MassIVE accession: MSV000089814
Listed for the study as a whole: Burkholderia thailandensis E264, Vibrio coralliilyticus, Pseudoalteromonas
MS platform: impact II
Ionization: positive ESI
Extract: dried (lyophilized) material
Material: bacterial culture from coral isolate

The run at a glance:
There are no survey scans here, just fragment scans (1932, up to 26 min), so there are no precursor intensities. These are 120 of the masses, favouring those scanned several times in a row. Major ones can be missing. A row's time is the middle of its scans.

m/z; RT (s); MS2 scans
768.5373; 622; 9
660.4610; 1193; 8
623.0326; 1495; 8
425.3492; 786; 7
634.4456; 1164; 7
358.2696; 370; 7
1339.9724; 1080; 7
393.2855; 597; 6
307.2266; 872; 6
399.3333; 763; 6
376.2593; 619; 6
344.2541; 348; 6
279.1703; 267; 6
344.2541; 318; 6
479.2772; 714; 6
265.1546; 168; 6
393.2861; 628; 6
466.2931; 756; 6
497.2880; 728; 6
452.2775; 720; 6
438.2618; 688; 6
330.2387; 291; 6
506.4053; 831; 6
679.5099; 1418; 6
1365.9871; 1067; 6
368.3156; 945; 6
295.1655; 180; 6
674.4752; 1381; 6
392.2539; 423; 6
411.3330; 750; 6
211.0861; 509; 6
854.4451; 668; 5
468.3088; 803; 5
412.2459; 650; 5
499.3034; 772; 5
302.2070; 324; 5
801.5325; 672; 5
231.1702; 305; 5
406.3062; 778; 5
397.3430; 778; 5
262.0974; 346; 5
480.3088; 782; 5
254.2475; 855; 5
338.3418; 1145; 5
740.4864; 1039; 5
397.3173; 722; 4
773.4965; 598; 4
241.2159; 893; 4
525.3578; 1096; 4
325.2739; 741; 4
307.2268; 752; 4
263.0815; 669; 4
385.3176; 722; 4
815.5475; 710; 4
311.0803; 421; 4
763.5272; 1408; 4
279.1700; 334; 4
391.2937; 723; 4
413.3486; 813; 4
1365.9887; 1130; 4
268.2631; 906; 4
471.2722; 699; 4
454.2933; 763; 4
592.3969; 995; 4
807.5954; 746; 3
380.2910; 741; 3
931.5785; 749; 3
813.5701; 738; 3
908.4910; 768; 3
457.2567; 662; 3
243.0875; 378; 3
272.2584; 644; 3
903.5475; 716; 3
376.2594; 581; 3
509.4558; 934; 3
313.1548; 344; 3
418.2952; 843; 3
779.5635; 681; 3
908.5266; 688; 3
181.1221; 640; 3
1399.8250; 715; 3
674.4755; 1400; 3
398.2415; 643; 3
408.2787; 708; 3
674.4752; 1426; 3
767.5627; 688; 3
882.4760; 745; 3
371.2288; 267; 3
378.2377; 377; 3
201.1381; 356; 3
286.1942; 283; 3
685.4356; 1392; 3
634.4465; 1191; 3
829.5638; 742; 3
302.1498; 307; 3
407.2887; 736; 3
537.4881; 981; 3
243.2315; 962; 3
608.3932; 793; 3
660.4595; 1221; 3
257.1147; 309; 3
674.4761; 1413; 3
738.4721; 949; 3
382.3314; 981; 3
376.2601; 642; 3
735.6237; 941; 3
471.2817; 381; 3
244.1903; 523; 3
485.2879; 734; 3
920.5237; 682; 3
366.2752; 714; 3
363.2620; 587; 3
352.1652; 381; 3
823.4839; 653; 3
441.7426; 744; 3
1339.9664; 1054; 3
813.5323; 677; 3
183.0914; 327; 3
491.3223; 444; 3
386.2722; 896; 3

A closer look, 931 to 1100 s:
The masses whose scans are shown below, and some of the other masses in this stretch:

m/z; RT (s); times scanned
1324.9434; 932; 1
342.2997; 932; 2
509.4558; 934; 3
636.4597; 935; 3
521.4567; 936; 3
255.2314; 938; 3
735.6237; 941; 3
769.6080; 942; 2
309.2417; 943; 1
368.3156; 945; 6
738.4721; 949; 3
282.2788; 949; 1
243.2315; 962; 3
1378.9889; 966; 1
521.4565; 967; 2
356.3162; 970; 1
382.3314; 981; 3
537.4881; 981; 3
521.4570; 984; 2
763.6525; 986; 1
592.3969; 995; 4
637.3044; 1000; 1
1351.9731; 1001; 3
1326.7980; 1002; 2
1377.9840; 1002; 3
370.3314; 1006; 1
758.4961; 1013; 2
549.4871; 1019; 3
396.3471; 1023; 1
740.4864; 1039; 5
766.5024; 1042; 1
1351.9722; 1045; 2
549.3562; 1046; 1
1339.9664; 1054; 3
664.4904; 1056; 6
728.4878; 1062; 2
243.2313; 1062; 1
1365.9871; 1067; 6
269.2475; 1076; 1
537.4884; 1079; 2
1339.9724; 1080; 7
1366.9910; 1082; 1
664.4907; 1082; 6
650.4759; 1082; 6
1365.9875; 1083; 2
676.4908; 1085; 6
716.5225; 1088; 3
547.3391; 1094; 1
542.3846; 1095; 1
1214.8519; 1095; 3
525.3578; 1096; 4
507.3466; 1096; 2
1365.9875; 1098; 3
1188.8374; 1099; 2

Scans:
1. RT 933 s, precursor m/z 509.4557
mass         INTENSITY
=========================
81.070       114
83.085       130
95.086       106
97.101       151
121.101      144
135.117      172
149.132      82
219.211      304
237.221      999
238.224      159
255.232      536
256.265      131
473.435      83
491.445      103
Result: The ion is C32H61O4+.
Peak assignments:
- 491.445 C32H59O3+
- 473.435 C32H57O2+
- 255.232 C16H31O2+
- 237.221 C16H29O+
- 219.211 C16H27+
- 149.132 C11H17+
- 135.117 C10H15+
- 121.101 C9H13+
- 97.101 C7H13+
- 95.086 C7H11+
- 83.085 C6H11+
- 81.070 C6H9+

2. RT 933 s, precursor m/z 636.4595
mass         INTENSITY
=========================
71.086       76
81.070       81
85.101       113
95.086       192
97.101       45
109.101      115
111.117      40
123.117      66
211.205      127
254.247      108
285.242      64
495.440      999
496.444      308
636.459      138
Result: Fragments are those of a phosphatidylethanolamine. Mass fits PE 28:0, C33H66NO8P, as [M+H]+.
Peak assignments:
- 636.459 precursor
- 495.440 C31H59O4+
- 285.242 C17H33O3+
- 254.247 C16H32NO+
- 211.205 C14H27O+
- 123.117 C9H15+
- 111.117 C8H15+
- 109.101 C8H13+
- 97.101 C7H13+
- 95.086 C7H11+
- 85.101 C6H13+
- 81.070 C6H9+
- 71.086 C5H11+

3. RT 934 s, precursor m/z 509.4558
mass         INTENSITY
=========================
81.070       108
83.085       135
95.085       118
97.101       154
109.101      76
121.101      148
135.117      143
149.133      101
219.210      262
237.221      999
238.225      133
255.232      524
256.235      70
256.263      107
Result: The ion is C32H61O4+.
Peak assignments:
- 255.232 C16H31O2+
- 237.221 C16H29O+
- 219.210 C16H27+
- 149.133 C11H17+
- 135.117 C10H15+
- 121.101 C9H13+
- 109.101 C8H13+
- 97.101 C7H13+
- 95.085 C7H11+
- 83.085 C6H11+
- 81.070 C6H9+

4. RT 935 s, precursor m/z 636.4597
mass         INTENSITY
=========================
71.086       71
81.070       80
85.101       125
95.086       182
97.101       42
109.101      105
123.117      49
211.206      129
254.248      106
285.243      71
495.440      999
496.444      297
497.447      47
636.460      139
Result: Fragments are those of a phosphatidylethanolamine. Mass fits PE 28:0, C33H66NO8P, as [M+H]+. Sum composition; the individual chains are not resolved.
Peak assignments:
- 636.460 precursor
- 495.440 C31H59O4+
- 285.243 C17H33O3+
- 254.248 C16H32NO+
- 211.206 C14H27O+
- 123.117 C9H15+
- 109.101 C8H13+
- 97.101 C7H13+
- 95.086 C7H11+
- 85.101 C6H13+
- 81.070 C6H9+
- 71.086 C5H11+

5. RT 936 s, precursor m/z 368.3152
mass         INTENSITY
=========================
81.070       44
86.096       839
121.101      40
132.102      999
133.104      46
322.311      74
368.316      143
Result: [M+H]+ of FA 16:1 amide of leucine, C22H41NO3; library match, given at the level the spectrum supports.
Peak assignments:
- 368.316 precursor
- 322.311 C21H40NO+
- 132.102 C6H14NO2+
- 121.101 C9H13+
- 86.096 C5H12N+
- 81.070 C6H9+

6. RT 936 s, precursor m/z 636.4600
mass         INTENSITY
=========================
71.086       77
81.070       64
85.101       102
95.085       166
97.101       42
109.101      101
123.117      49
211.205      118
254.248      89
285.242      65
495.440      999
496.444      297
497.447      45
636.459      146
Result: phosphatidylethanolamine; PE 28:0; C33H66NO8P; [M+H]+.
Peak assignments:
- 636.459 precursor
- 495.440 C31H59O4+
- 285.242 C17H33O3+
- 254.248 C16H32NO+
- 211.205 C14H27O+
- 123.117 C9H15+
- 109.101 C8H13+
- 97.101 C7H13+
- 95.085 C7H11+
- 85.101 C6H13+
- 81.070 C6H9+
- 71.086 C5H11+

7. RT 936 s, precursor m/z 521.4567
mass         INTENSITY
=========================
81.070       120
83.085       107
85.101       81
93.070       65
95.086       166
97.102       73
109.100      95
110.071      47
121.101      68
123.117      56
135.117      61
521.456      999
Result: The ion is C33H61O4+.
Peak assignments:
- 521.456 precursor
- 135.117 C10H15+
- 123.117 C9H15+
- 121.101 C9H13+
- 109.100 C8H13+
- 97.102 C7H13+
- 95.086 C7H11+
- 93.070 C7H9+
- 85.101 C6H13+
- 83.085 C6H11+
- 81.070 C6H9+

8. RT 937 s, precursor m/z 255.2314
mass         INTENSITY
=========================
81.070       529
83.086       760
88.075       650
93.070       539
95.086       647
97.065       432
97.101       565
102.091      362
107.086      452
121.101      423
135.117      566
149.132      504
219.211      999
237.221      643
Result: The ion is C16H31O2+.
Peak assignments:
- 237.221 C16H29O+
- 219.211 C16H27+
- 135.117 C10H15+
- 121.101 C9H13+
- 107.086 C8H11+
- 97.101 C7H13+
- 97.065 C6H9O+
- 95.086 C7H11+
- 93.070 C7H9+
- 83.086 C6H11+
- 81.070 C6H9+

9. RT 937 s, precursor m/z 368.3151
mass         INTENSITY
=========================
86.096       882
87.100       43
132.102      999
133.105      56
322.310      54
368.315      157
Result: The ion is C22H42NO3+. Class: Carboxylic acids and derivatives.
Peak assignments:
- 368.315 precursor
- 322.310 C21H40NO+
- 132.102 C6H14NO2+
- 86.096 C5H12N+

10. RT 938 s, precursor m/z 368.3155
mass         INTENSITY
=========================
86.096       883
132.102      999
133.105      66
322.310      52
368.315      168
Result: The ion is C22H42NO3+.
Peak assignments:
- 368.315 precursor
- 322.310 C21H40NO+
- 132.102 C6H14NO2+
- 86.096 C5H12N+

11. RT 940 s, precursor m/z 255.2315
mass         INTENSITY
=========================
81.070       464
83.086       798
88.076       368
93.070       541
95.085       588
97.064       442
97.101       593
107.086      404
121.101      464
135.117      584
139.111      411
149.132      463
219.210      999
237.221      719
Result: The ion is C16H31O2+.
Peak assignments:
- 237.221 C16H29O+
- 219.210 C16H27+
- 139.111 C9H15O+
- 135.117 C10H15+
- 121.101 C9H13+
- 107.086 C8H11+
- 97.101 C7H13+
- 97.064 C6H9O+
- 95.085 C7H11+
- 93.070 C7H9+
- 83.086 C6H11+
- 81.070 C6H9+

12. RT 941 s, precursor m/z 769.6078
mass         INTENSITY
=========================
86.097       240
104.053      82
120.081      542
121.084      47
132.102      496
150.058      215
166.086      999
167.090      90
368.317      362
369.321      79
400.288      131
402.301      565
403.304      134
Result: By mass alone: 132.102 C6H14NO2+, 120.081 C8H10N+, 86.097 C5H12N+.

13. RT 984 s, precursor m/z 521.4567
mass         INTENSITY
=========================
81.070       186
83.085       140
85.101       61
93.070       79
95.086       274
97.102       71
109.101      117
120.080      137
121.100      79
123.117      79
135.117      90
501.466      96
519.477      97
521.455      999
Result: Candidate ion formulas, none certain: C33H61O4+ 0.72. The first would be C33H60O4 as [M+H]+. Assuming C33H61O4+: fragment formulas: 135.117 C10H15+, 123.117 C9H15+, 109.101 C8H13+, 97.102 C7H13+, 95.086 C7H11+, 93.070 C7H9+, 85.101 C6H13+, 83.085 C6H11+, 81.070 C6H9+.

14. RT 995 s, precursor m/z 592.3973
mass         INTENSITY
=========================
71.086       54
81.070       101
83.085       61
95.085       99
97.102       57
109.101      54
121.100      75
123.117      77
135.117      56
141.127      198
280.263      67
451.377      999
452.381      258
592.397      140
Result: Lipid: PE 25:1 (C30H58NO8P, [M+H]+).
Peak assignments:
- 592.397 precursor
- 451.377 C28H51O4+
- 280.263 C18H34NO+
- 141.127 C9H17O+
- 135.117 C10H15+
- 123.117 C9H15+
- 121.100 C9H13+
- 109.101 C8H13+
- 97.102 C7H13+
- 95.085 C7H11+
- 83.085 C6H11+
- 81.070 C6H9+
- 71.086 C5H11+

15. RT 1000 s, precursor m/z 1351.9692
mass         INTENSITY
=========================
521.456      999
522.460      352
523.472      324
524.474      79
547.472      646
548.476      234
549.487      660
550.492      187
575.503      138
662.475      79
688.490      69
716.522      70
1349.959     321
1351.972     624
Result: Ion formula probably C72H141N2O16P2+. Another ion of the same compound would help confirm this. Some main peaks are unassigned, so the spectrum may be mixed.

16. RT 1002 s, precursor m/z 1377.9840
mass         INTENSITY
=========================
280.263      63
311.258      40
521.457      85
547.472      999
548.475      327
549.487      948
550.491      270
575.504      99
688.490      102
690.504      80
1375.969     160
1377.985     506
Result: Ion formula probably C72H144N2NaO16P2+. Another ion of the same compound would help confirm this. Some main peaks are unassigned, so the spectrum may be mixed.

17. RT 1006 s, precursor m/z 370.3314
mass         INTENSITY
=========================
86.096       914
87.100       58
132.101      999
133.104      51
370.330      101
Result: C22H44NO3+; most likely C22H43NO3 as [M+H]+. No structure assigned.
Peak assignments:
- 370.330 precursor
- 132.101 C6H14NO2+
- 86.096 C5H12N+

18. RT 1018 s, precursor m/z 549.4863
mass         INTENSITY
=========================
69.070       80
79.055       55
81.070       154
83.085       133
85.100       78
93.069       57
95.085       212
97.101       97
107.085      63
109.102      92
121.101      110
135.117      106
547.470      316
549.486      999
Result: The ion is C35H65O4+.
Peak assignments:
- 549.486 precursor
- 135.117 C10H15+
- 121.101 C9H13+
- 109.102 C8H13+
- 107.085 C8H11+
- 97.101 C7H13+
- 95.085 C7H11+
- 93.069 C7H9+
- 85.100 C6H13+
- 83.085 C6H11+
- 81.070 C6H9+
- 79.055 C6H7+
- 69.070 C5H9+

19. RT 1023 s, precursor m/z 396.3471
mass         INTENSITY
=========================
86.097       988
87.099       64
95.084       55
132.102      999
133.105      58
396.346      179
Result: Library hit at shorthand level: FA 18:1 amide of leucine | C24H45NO3 | [M+H]+.
Peak assignments:
- 396.346 precursor
- 132.102 C6H14NO2+
- 86.097 C5H12N+

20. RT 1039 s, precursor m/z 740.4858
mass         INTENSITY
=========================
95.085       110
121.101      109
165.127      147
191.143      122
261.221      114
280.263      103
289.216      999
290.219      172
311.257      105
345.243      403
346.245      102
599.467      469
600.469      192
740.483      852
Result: Ion formula probably C40H71NO9P+.
Peak assignments:
- 740.483 precursor
- 599.467 C38H63O5+
- 345.243 C22H33O3+
- 311.257 C19H35O3+
- 289.216 C19H29O2+
- 280.263 C18H34NO+
- 261.221 C18H29O+
- 191.143 C13H19O+
- 165.127 C11H17O+
- 121.101 C9H13+
- 95.085 C7H11+

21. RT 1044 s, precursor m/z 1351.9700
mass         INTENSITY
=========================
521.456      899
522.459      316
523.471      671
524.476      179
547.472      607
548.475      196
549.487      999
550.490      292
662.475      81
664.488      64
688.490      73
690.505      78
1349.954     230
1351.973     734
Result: Ion formula probably C72H141N2O16P2+. Another ion of the same compound would help confirm this. Some main peaks are unassigned, so the spectrum may be mixed.

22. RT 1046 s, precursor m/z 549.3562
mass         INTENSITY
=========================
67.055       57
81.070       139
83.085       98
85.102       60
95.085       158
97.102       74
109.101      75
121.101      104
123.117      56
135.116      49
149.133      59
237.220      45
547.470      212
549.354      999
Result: By mass alone: 149.133 C11H17+, 135.116 C10H15+, 123.117 C9H15+, 121.101 C9H13+, 109.101 C8H13+, 97.102 C7H13+, 95.085 C7H11+, 85.102 C6H13+, 83.085 C6H11+, 81.070 C6H9+, 67.055 C5H7+.

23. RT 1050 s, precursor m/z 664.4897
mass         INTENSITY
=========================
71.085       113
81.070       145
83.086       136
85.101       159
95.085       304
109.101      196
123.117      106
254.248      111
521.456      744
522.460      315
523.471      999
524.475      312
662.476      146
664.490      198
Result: PE 30:0, C35H70NO8P, [M+H]+; phosphatidylethanolamine by its class-specific fragments. Sum composition; the individual chains are not resolved.
Peak assignments:
- 664.490 precursor
- 523.471 C33H63O4+
- 521.456 C33H61O4+
- 254.248 C16H32NO+
- 123.117 C9H15+
- 109.101 C8H13+
- 95.085 C7H11+
- 85.101 C6H13+
- 83.086 C6H11+
- 81.070 C6H9+
- 71.085 C5H11+

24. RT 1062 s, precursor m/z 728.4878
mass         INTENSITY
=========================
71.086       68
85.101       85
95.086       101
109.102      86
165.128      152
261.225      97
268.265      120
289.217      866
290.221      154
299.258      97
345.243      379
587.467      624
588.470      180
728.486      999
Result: Neutral losses: C2H8NO4P to 587.467. By mass alone: 165.128 C11H17O+, 109.102 C8H13+, 95.086 C7H11+, 85.101 C6H13+, 71.086 C5H11+.

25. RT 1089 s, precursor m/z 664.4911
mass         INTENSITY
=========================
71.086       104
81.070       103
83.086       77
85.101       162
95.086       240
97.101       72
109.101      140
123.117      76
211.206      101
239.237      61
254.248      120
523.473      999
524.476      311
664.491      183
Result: Fragments are those of a phosphatidylethanolamine. Mass fits PE 30:0, C35H70NO8P, as [M+H]+. Sum composition; the individual chains are not resolved.
Peak assignments:
- 664.491 precursor
- 523.473 C33H63O4+
- 254.248 C16H32NO+
- 239.237 C16H31O+
- 211.206 C14H27O+
- 123.117 C9H15+
- 109.101 C8H13+
- 97.101 C7H13+
- 95.086 C7H11+
- 85.101 C6H13+
- 83.086 C6H11+
- 81.070 C6H9+
- 71.086 C5H11+

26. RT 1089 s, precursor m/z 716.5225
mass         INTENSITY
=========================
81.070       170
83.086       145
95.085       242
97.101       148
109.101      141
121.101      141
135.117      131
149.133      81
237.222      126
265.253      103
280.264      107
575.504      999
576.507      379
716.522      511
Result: phosphatidylethanolamine; PE 34:2; C39H74NO8P; [M+H]+.
Peak assignments:
- 716.522 precursor
- 575.504 C37H67O4+
- 280.264 C18H34NO+
- 265.253 C18H33O+
- 237.222 C16H29O+
- 149.133 C11H17+
- 135.117 C10H15+
- 121.101 C9H13+
- 109.101 C8H13+
- 97.101 C7H13+
- 95.085 C7H11+
- 83.086 C6H11+
- 81.070 C6H9+

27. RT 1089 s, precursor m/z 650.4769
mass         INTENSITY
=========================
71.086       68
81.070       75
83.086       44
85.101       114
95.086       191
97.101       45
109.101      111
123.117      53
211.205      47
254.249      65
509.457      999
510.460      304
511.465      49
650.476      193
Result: Lipid: PE 29:0 (C34H68NO8P, [M+H]+).
Peak assignments:
- 650.476 precursor
- 509.457 C32H61O4+
- 254.249 C16H32NO+
- 211.205 C14H27O+
- 123.117 C9H15+
- 109.101 C8H13+
- 97.101 C7H13+
- 95.086 C7H11+
- 85.101 C6H13+
- 83.086 C6H11+
- 81.070 C6H9+
- 71.086 C5H11+

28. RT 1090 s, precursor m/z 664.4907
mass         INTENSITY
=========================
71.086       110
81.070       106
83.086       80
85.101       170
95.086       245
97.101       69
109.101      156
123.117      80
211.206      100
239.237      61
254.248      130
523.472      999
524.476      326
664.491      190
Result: Level 3: PE 30:0 | C35H70NO8P | [M+H]+.
Peak assignments:
- 664.491 precursor
- 523.472 C33H63O4+
- 254.248 C16H32NO+
- 239.237 C16H31O+
- 211.206 C14H27O+
- 123.117 C9H15+
- 109.101 C8H13+
- 97.101 C7H13+
- 95.086 C7H11+
- 85.101 C6H13+
- 83.086 C6H11+
- 81.070 C6H9+
- 71.086 C5H11+

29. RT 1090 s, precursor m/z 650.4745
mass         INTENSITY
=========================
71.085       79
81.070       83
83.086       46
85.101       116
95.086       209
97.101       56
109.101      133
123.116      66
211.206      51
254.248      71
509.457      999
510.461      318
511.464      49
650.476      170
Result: [M+H]+ of PE 29:0, C34H68NO8P (rule-based lipid annotation).
Peak assignments:
- 650.476 precursor
- 509.457 C32H61O4+
- 254.248 C16H32NO+
- 211.206 C14H27O+
- 123.116 C9H15+
- 109.101 C8H13+
- 97.101 C7H13+
- 95.086 C7H11+
- 85.101 C6H13+
- 83.086 C6H11+
- 81.070 C6H9+
- 71.085 C5H11+

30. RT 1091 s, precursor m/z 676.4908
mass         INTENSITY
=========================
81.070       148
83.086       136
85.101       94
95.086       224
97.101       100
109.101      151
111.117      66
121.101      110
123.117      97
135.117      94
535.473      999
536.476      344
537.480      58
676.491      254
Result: Lipid: PE 31:1 (C36H70NO8P, [M+H]+). Only the total of carbons and double bonds is known.
Peak assignments:
- 676.491 precursor
- 535.473 C34H63O4+
- 135.117 C10H15+
- 123.117 C9H15+
- 121.101 C9H13+
- 111.117 C8H15+
- 109.101 C8H13+
- 97.101 C7H13+
- 95.086 C7H11+
- 85.101 C6H13+
- 83.086 C6H11+
- 81.070 C6H9+

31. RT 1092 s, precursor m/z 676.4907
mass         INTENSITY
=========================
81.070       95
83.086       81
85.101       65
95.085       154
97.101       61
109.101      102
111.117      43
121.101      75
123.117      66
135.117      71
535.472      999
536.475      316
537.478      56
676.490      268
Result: Lipid: PE 31:1 (C36H70NO8P, [M+H]+).
Peak assignments:
- 676.490 precursor
- 535.472 C34H63O4+
- 135.117 C10H15+
- 123.117 C9H15+
- 121.101 C9H13+
- 111.117 C8H15+
- 109.101 C8H13+
- 97.101 C7H13+
- 95.085 C7H11+
- 85.101 C6H13+
- 83.086 C6H11+
- 81.070 C6H9+

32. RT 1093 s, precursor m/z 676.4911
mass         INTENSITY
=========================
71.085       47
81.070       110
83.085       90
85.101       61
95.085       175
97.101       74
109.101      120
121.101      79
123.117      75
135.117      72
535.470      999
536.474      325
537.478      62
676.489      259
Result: Level 3: PE 31:1 | C36H70NO8P | [M+H]+.
Peak assignments:
- 676.489 precursor
- 535.470 C34H63O4+
- 135.117 C10H15+
- 123.117 C9H15+
- 121.101 C9H13+
- 109.101 C8H13+
- 97.101 C7H13+
- 95.085 C7H11+
- 85.101 C6H13+
- 83.085 C6H11+
- 81.070 C6H9+
- 71.085 C5H11+

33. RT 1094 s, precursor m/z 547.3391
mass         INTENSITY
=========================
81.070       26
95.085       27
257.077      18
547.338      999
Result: Ion formula probably C33H48NaO5+. Another ion of the same compound would help confirm this.
Peak assignments:
- 547.338 precursor
- 257.077 C13H14NaO4+
- 95.085 C7H11+
- 81.070 C6H9+

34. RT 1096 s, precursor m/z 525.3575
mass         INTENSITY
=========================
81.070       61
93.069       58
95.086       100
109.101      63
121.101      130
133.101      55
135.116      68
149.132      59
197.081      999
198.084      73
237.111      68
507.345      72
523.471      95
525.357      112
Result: Ion formula probably C33H49O5+. Another ion of the same compound would help confirm this.
Peak assignments:
- 525.357 precursor
- 507.345 C33H47O4+
- 237.111 C13H17O4+
- 197.081 C10H13O4+
- 149.132 C11H17+
- 135.116 C10H15+
- 133.101 C10H13+
- 121.101 C9H13+
- 109.101 C8H13+
- 95.086 C7H11+
- 93.069 C7H9+
- 81.070 C6H9+

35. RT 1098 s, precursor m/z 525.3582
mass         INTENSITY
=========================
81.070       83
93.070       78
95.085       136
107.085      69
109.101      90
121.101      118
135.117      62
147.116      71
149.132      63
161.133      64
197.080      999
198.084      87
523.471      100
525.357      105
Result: Ion formula probably C33H49O5+. Another ion of the same compound would help confirm this.
Peak assignments:
- 525.357 precursor
- 197.080 C10H13O4+
- 161.133 C12H17+
- 149.132 C11H17+
- 147.116 C11H15+
- 135.117 C10H15+
- 121.101 C9H13+
- 109.101 C8H13+
- 107.085 C8H11+
- 95.085 C7H11+
- 93.070 C7H9+
- 81.070 C6H9+

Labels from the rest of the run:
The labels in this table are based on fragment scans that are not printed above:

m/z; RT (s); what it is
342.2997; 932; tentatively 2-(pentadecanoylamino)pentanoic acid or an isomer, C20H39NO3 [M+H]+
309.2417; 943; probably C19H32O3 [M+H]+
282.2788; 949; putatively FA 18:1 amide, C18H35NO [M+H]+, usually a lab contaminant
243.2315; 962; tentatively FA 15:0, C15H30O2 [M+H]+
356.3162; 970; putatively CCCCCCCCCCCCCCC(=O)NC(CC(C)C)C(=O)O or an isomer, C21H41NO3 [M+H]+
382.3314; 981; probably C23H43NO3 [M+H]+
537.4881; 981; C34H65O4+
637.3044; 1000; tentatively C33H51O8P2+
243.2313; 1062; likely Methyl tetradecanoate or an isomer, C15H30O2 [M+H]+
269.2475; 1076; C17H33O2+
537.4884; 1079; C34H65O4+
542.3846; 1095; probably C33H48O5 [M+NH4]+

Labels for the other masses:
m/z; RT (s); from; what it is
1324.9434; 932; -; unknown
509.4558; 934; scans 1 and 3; C32H61O4+
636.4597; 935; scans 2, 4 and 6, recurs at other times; PE 28:0, C33H66NO8P [M+H]+ (perhaps background, or a peak's tail)
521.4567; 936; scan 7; C33H61O4+
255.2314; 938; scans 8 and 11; C16H31O2+
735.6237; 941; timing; probably [2M+H]+ of the molecule that gives 368.3156 (putatively FA 16:1 amide of leucine)
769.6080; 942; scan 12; unknown
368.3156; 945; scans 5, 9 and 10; putatively FA 16:1 amide of leucine, C22H41NO3 [M+H]+
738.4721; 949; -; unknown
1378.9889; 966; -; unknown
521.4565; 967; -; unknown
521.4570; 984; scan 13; unknown
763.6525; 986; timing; probably [2M+H]+ of the molecule that gives 382.3314 (C23H43NO3)
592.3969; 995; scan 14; PE 25:1, C30H58NO8P [M+H]+
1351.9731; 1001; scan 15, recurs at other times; tentatively C72H141N2O16P2+ (the spectrum may be mixed) (perhaps background, or a peak's tail)
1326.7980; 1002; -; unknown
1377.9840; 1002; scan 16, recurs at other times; tentatively C72H144N2NaO16P2+ (the spectrum may be mixed) (perhaps background, or a peak's tail)
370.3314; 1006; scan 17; probably C22H43NO3 [M+H]+
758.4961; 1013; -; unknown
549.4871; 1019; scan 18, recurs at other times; C35H65O4+ (perhaps background, or a peak's tail)
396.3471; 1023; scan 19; putatively FA 18:1 amide of leucine, C24H45NO3 [M+H]+
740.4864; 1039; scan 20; tentatively C40H71NO9P+
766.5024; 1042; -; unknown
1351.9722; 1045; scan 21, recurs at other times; tentatively C72H141N2O16P2+ (the spectrum may be mixed) (perhaps background, or a peak's tail)
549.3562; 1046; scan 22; unknown
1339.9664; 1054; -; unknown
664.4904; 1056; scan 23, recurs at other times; PE 30:0, C35H70NO8P [M+H]+ (perhaps background, or a peak's tail)
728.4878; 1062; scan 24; unknown
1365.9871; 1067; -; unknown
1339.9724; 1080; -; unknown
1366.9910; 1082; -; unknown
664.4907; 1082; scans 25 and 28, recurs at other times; PE 30:0, C35H70NO8P [M+H]+ (perhaps background, or a peak's tail)
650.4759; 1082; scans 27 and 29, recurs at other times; PE 29:0, C34H68NO8P [M+H]+ (perhaps background, or a peak's tail)
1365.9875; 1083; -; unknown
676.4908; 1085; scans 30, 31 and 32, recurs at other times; PE 31:1, C36H70NO8P [M+H]+ (perhaps background, or a peak's tail)
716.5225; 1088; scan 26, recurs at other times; PE 34:2, C39H74NO8P [M+H]+ (perhaps background, or a peak's tail)
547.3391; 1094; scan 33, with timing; probably [M+Na]+ of the molecule that gives 542.3846 (C33H48O5)
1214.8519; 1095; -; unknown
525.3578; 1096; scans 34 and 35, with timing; probably [M+H]+ of the molecule that gives 542.3846 (C33H48O5)
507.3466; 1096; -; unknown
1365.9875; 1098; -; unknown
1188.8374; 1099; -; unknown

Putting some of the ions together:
- At 945 s, 2 masses probably come from one molecule, putatively FA 16:1 amide of leucine (C22H41NO3): 368.3156 [M+H]+ and 735.6237 [2M+H]+.
- At 981 s, 2 masses probably come from one molecule, C23H43NO3: 382.3314 [M+H]+ and 763.6525 [2M+H]+.
- At 1095 s, 3 masses probably come from one molecule, C33H48O5: 542.3846 [M+NH4]+, 525.3578 [M+H]+ and 547.3391 [M+Na]+.